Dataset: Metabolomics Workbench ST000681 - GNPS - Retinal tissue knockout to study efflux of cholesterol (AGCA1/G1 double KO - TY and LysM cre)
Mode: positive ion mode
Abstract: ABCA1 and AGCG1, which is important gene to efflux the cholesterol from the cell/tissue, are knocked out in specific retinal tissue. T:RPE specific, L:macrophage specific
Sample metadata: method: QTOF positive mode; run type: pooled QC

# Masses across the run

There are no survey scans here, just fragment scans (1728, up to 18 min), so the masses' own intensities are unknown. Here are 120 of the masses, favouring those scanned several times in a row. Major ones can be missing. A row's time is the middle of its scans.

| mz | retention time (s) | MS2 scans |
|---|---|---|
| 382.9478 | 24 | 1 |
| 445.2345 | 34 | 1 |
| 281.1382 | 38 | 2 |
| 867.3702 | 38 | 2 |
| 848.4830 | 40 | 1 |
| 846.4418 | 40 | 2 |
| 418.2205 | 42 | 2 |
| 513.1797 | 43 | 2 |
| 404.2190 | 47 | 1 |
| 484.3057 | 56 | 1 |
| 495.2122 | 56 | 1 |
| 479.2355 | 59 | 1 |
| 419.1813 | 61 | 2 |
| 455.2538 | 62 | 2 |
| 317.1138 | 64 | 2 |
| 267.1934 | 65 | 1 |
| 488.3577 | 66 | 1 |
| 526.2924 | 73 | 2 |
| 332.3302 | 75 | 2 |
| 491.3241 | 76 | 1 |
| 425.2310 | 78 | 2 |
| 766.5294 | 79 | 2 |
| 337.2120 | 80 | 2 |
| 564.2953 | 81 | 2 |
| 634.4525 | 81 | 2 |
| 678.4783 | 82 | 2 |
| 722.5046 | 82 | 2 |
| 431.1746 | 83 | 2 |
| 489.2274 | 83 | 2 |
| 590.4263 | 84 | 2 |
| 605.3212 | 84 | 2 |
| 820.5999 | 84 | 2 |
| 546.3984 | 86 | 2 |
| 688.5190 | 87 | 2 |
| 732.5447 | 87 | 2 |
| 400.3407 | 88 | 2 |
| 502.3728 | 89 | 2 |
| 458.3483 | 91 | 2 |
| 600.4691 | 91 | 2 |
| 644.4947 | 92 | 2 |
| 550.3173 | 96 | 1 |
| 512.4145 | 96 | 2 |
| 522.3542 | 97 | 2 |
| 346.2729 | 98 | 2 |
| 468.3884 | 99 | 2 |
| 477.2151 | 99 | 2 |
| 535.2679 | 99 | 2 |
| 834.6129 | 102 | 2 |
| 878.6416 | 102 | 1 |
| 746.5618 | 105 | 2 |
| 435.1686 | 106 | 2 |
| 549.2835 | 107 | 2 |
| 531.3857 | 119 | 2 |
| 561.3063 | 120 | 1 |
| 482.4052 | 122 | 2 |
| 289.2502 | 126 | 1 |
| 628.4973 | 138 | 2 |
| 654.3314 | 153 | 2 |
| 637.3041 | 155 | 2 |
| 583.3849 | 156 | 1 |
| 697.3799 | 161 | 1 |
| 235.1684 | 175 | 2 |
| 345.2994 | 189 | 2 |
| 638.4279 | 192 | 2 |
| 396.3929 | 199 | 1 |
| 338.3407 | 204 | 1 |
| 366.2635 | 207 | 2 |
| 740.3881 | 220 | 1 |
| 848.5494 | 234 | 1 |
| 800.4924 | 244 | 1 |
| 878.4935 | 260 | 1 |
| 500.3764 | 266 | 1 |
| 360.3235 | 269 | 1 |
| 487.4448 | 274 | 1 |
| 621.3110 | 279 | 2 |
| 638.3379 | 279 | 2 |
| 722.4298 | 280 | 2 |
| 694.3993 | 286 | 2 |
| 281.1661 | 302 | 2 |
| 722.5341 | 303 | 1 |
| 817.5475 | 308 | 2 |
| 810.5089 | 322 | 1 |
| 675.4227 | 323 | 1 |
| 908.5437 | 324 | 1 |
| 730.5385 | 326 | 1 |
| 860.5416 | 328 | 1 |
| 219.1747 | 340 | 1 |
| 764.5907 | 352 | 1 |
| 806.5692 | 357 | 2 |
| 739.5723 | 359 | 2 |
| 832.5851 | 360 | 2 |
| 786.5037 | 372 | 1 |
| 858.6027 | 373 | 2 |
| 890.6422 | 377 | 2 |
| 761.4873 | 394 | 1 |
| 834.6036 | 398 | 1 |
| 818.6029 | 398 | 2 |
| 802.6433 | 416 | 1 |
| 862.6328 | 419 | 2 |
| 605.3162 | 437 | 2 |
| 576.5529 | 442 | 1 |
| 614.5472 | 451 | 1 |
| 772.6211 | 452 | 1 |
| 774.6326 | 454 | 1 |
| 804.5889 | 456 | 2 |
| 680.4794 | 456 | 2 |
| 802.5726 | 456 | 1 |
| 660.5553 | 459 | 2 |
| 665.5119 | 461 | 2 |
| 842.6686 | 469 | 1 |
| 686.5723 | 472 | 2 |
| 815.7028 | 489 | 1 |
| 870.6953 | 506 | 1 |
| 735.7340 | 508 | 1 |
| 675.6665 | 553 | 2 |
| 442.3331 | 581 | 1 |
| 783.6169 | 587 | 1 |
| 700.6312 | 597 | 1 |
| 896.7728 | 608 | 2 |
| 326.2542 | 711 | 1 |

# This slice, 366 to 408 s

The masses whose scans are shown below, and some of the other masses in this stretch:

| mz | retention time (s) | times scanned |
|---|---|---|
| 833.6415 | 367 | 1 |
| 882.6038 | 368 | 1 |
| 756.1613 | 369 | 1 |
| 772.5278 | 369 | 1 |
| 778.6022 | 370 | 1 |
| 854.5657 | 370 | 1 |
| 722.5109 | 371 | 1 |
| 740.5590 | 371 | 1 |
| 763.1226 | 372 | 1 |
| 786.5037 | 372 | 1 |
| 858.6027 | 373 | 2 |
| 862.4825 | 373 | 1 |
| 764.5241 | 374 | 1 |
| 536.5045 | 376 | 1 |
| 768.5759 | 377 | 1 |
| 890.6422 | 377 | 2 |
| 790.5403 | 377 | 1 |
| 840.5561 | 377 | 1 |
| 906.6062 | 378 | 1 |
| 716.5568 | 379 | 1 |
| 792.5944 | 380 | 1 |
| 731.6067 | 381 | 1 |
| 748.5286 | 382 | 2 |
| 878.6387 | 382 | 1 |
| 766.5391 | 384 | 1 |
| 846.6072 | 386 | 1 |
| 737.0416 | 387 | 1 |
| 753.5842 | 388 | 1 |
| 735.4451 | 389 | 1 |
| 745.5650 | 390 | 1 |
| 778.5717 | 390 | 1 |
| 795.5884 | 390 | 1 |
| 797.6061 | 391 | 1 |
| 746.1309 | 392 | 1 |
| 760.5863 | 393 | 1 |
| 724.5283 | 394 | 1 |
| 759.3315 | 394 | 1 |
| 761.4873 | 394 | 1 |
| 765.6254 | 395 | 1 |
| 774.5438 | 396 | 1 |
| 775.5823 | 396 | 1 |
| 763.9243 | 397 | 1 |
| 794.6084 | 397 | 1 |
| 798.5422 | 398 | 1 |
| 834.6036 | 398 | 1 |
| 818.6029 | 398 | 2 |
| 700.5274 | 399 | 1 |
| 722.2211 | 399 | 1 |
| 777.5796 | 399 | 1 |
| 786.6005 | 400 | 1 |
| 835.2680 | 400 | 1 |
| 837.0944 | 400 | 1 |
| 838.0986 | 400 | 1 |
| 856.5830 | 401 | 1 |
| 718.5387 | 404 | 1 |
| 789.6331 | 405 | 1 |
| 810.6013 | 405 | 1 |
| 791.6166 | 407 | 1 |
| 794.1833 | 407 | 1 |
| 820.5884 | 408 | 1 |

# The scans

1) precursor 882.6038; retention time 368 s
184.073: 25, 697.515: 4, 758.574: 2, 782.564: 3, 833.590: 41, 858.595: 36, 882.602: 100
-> phosphatidylcholine; PC 44:10; C52H84NO8P; [M+H]+.
Peak assignments:
  882.602 C52H85NO8P+ (precursor)
  758.574 C49H76NO5+
  184.073 C5H15NO4P+

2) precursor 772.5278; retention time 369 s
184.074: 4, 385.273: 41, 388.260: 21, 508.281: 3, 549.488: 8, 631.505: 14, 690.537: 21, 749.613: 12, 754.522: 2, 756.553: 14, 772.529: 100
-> Ion formula C45H75NO7P+; adduct and structure open. Class: Glycerophospholipids.
Peak assignments:
  772.529 C45H75NO7P+ (precursor)
  549.488 C35H65O4+
  508.281 C27H43NO6P+
  385.273 C25H37O3+
  184.074 C5H15NO4P+

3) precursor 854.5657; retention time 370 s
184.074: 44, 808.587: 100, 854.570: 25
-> Ion formula C48H82NNaO8P+; adduct and structure open. Another ion of the same compound would help confirm this.

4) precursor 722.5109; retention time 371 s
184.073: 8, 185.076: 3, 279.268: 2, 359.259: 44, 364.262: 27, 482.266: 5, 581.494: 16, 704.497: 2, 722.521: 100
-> Ion formula C41H73NO7P+; adduct and structure open. Class: Glycerophospholipids.
Peak assignments:
  704.497 C41H71NO6P+
  581.494 C39H65O3+
  482.266 C25H41NO6P+
  359.259 C23H35O3+
  279.268 C19H35O+
  184.073 C5H15NO4P+

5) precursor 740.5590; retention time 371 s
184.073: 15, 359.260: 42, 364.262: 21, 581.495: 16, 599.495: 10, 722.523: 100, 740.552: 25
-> Best ion formula, uncertain: C42H79NO7P+. Another ion of the same compound would help confirm this.
Peak assignments:
  740.552 C42H79NO7P+ (precursor)
  722.523 C42H75O7P+•
  581.495 C39H65O3+
  184.073 C5H15NO4P+

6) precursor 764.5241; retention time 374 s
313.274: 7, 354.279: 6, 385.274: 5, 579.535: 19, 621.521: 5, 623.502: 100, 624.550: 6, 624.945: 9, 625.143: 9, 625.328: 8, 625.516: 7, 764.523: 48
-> Fragments are those of a phosphatidylethanolamine. Mass fits PE 38:6, C43H74NO8P, as [M+H]+.
Peak assignments:
  764.523 C43H75NO8P+ (precursor)
  625.516 C41H69O4+
  623.502 C41H67O4+
  621.521 C42H69O3+
  579.535 C37H71O4+
  385.274 C25H37O3+
  354.279 C24H36NO+
  313.274 C19H37O3+

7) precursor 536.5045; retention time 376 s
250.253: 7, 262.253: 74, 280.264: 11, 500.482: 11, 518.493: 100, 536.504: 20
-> C34H66NO3+; most likely C34H65NO3 as [M+H]+. No structure assigned.
Peak assignments:
  536.504 C34H66NO3+ (precursor)
  518.493 C34H64NO2+
  500.482 C34H62NO+
  280.264 C18H34NO+
  262.253 C18H32N+
  250.253 C17H32N+

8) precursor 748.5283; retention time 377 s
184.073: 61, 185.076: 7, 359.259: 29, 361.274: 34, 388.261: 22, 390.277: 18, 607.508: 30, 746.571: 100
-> Ion formula C43H75NO7P+; adduct and structure open. Class: Glycerophospholipids.
Peak assignments:
  607.508 C41H67O3+
  361.274 C23H37O3+
  359.259 C23H35O3+
  184.073 C5H15NO4P+

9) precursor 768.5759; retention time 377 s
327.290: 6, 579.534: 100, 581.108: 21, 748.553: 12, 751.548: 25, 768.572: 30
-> Level 3: PG 34:0 | C40H79O10P | [M+NH4]+.
Peak assignments:
  768.572 C40H83NO10P+ (precursor)
  751.548 C40H80O10P+
  579.534 C37H71O4+
  327.290 C20H39O3+

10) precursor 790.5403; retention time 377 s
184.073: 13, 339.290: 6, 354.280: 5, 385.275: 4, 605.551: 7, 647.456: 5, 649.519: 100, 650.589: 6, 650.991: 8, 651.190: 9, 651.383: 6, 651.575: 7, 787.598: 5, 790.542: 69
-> Best ion formula, uncertain: C45H77NO8P+. Class: Glycerophospholipids.
Peak assignments:
  790.542 C45H77NO8P+ (precursor)
  651.575 C44H75O3+
  650.589 C44H76NO2+
  649.519 C43H69O4+
  647.456 C42H64O3P+
  605.551 C39H73O4+
  385.275 C25H37O3+
  354.280 C24H36NO+
  339.290 C21H39O3+
  184.073 C5H15NO4P+

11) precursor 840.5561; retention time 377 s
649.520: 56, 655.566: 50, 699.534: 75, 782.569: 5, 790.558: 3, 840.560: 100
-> PE 44:10, C49H78NO8P, [M+H]+; phosphatidylethanolamine by its class-specific fragments.
Peak assignments:
  840.560 C49H79NO8P+ (precursor)
  699.534 C47H71O4+
  655.566 C43H75O4+
  649.520 C43H69O4+

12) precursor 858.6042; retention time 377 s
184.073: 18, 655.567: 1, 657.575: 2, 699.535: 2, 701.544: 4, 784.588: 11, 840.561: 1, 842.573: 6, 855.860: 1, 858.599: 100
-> PC 42:8, C50H84NO8P, [M+H]+; phosphatidylcholine by its class-specific fragments. Sum composition; the individual chains are not resolved.
Peak assignments:
  858.599 C50H85NO8P+ (precursor)
  842.573 C49H81NO8P+
  655.567 C43H75O4+
  184.073 C5H15NO4P+

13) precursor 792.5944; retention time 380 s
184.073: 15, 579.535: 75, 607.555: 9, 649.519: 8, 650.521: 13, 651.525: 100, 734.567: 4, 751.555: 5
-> C46H83NO7P+; most likely C46H82NO7P as [M+H]+. No structure assigned. Class: Glycerophospholipids.
Peak assignments:
  579.535 C37H71O4+
  184.073 C5H15NO4P+

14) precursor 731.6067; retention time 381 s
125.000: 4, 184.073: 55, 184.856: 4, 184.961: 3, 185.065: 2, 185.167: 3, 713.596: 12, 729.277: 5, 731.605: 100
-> Level 3: SM 36:1;O2 | C41H83N2O6P | [M+H]+.
Peak assignments:
  731.605 C41H84N2O6P+ (precursor)
  713.596 C41H82N2O5P+
  184.073 C5H15NO4P+
  125.000 C2H6O4P+

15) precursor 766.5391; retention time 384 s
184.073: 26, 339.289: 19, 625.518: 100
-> Ion formula C43H77NO8P+; adduct and structure open. Class: Glycerophospholipids.
Peak assignments:
  625.518 C41H69O4+
  339.289 C21H39O3+
  184.073 C5H15NO4P+

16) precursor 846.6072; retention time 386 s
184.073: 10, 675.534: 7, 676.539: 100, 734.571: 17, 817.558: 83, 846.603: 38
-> Best ion formula, uncertain: C49H85NO8P+. A better scan would help confirm this.
Peak assignments:
  846.603 C49H85NO8P+ (precursor)
  817.558 C47H80NO8P+•
  184.073 C5H15NO4P+

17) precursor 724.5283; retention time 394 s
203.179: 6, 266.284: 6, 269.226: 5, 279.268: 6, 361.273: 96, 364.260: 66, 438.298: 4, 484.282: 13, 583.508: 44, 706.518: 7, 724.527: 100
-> Ion formula C41H75NO7P+; adduct and structure open.
Peak assignments:
  724.527 C41H75NO7P+ (precursor)
  706.518 C41H73NO6P+
  583.508 C39H67O3+
  484.282 C25H43NO6P+
  438.298 C21H45NO6P+
  364.260 C18H39NO4P+
  361.273 C23H37O3+
  279.268 C19H35O+
  269.226 C20H29+
  266.284 C18H36N+
  203.179 C15H23+

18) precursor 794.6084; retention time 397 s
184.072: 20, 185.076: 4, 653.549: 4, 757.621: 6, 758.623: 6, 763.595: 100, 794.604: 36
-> Best ion formula, uncertain: C46H85NO7P+.

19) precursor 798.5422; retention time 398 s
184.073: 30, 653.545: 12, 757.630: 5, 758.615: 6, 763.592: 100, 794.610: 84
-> Best ion formula, uncertain: C45H78NNaO7P+. Another ion of the same compound would help confirm this. Some main peaks are unassigned, so the spectrum may be mixed.

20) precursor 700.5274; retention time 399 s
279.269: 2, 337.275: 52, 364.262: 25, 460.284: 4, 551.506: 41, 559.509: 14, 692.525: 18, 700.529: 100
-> C39H75NO7P+; most likely C39H74NO7P as [M+H]+. No structure assigned.
Peak assignments:
  700.529 C39H75NO7P+ (precursor)
  559.509 C37H67O3+
  460.284 C23H43NO6P+
  337.275 C21H37O3+
  279.269 C19H35O+

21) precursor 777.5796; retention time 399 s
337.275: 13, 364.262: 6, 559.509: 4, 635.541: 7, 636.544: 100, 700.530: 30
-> Best ion formula, uncertain: C46H82O7P+. Another ion of the same compound would help confirm this.
Peak assignments:
  559.509 C37H67O3+
  337.275 C21H37O3+

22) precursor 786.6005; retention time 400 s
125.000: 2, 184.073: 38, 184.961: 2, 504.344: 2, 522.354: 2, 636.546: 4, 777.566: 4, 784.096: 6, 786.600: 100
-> PC 36:2, C44H84NO8P, [M+H]+; phosphatidylcholine by its class-specific fragments. Only the total of carbons and double bonds is known.
Peak assignments:
  786.600 C44H85NO8P+ (precursor)
  636.546 C39H75NO3P+
  522.354 C26H53NO7P+
  504.344 C26H51NO6P+
  184.073 C5H15NO4P+
  125.000 C2H6O4P+

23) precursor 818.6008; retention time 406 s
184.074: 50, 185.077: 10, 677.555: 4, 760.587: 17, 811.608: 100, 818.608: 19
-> Best ion formula, uncertain: C43H85N3O9P+. Some main peaks are unassigned, so the spectrum may be mixed.

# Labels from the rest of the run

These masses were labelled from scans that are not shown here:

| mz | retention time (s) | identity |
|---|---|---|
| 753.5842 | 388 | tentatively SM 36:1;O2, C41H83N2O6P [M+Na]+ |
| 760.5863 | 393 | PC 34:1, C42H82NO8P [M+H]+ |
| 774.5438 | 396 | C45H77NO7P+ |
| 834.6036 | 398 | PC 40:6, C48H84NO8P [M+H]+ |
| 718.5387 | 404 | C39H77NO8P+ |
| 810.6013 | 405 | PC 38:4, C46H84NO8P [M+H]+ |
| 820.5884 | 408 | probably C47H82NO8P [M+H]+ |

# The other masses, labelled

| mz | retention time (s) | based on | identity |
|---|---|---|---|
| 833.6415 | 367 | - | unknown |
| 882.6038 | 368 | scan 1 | PC 44:10, C52H84NO8P [M+H]+ |
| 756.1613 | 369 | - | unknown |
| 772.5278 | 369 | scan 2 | C45H75NO7P+ |
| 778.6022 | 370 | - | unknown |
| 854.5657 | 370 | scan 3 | probably C48H82NNaO8P+ |
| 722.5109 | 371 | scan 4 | C41H73NO7P+ |
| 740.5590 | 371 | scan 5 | tentatively C42H79NO7P+ |
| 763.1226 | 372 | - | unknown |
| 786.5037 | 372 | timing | probably [M+Na]+ of the molecule that gives 764.5241 (PE 38:6) |
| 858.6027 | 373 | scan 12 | PC 42:8, C50H84NO8P [M+H]+ |
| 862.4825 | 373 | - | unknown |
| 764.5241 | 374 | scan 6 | PE 38:6, C43H74NO8P [M+H]+ |
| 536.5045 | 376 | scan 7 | probably C34H65NO3 [M+H]+ |
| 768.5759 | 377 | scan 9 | PG 34:0 or its isomer BMP, C40H79O10P [M+NH4]+ |
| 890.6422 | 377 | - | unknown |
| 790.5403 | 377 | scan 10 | tentatively C45H77NO8P+ |
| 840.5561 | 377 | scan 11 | PE 44:10, C49H78NO8P [M+H]+ |
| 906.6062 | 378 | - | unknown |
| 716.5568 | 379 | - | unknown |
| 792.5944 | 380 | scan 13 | probably C46H82NO7P [M+H]+ |
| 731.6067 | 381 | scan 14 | SM 36:1;O2, C41H83N2O6P [M+H]+ |
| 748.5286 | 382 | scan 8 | C43H75NO7P+ |
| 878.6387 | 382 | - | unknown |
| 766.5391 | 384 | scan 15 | C43H77NO8P+ |
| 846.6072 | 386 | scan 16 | tentatively C49H85NO8P+ |
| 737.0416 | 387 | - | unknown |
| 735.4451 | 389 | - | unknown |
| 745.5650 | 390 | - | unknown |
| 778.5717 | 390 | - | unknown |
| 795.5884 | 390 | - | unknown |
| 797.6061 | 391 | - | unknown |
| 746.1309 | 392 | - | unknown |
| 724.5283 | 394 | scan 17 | C41H75NO7P+ |
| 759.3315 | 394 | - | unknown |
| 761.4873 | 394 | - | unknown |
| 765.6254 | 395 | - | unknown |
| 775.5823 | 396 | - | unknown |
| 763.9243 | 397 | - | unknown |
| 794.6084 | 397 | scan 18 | tentatively C46H85NO7P+ |
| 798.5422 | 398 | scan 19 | tentatively C45H78NNaO7P+ (the spectrum may be mixed) |
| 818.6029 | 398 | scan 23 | tentatively C43H85N3O9P+ (the spectrum may be mixed) |
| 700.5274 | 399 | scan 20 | probably C39H74NO7P [M+H]+ |
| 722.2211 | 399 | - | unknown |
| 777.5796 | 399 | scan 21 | tentatively C46H82O7P+ |
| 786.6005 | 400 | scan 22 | PC 36:2, C44H84NO8P [M+H]+ |
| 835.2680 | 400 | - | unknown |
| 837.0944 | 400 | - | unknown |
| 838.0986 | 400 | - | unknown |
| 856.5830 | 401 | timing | probably [M+Na]+ of the molecule that gives 834.6036 (PC 40:6) |
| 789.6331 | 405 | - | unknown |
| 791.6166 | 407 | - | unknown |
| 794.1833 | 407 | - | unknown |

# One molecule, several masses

- At 374 s, 2 masses probably come from one molecule, PE 38:6 (C43H74NO8P): 764.5241 [M+H]+ and 786.5037 [M+Na]+.
- At 398 s, 2 masses probably come from one molecule, PC 40:6 (C48H84NO8P): 834.6036 [M+H]+ and 856.5830 [M+Na]+.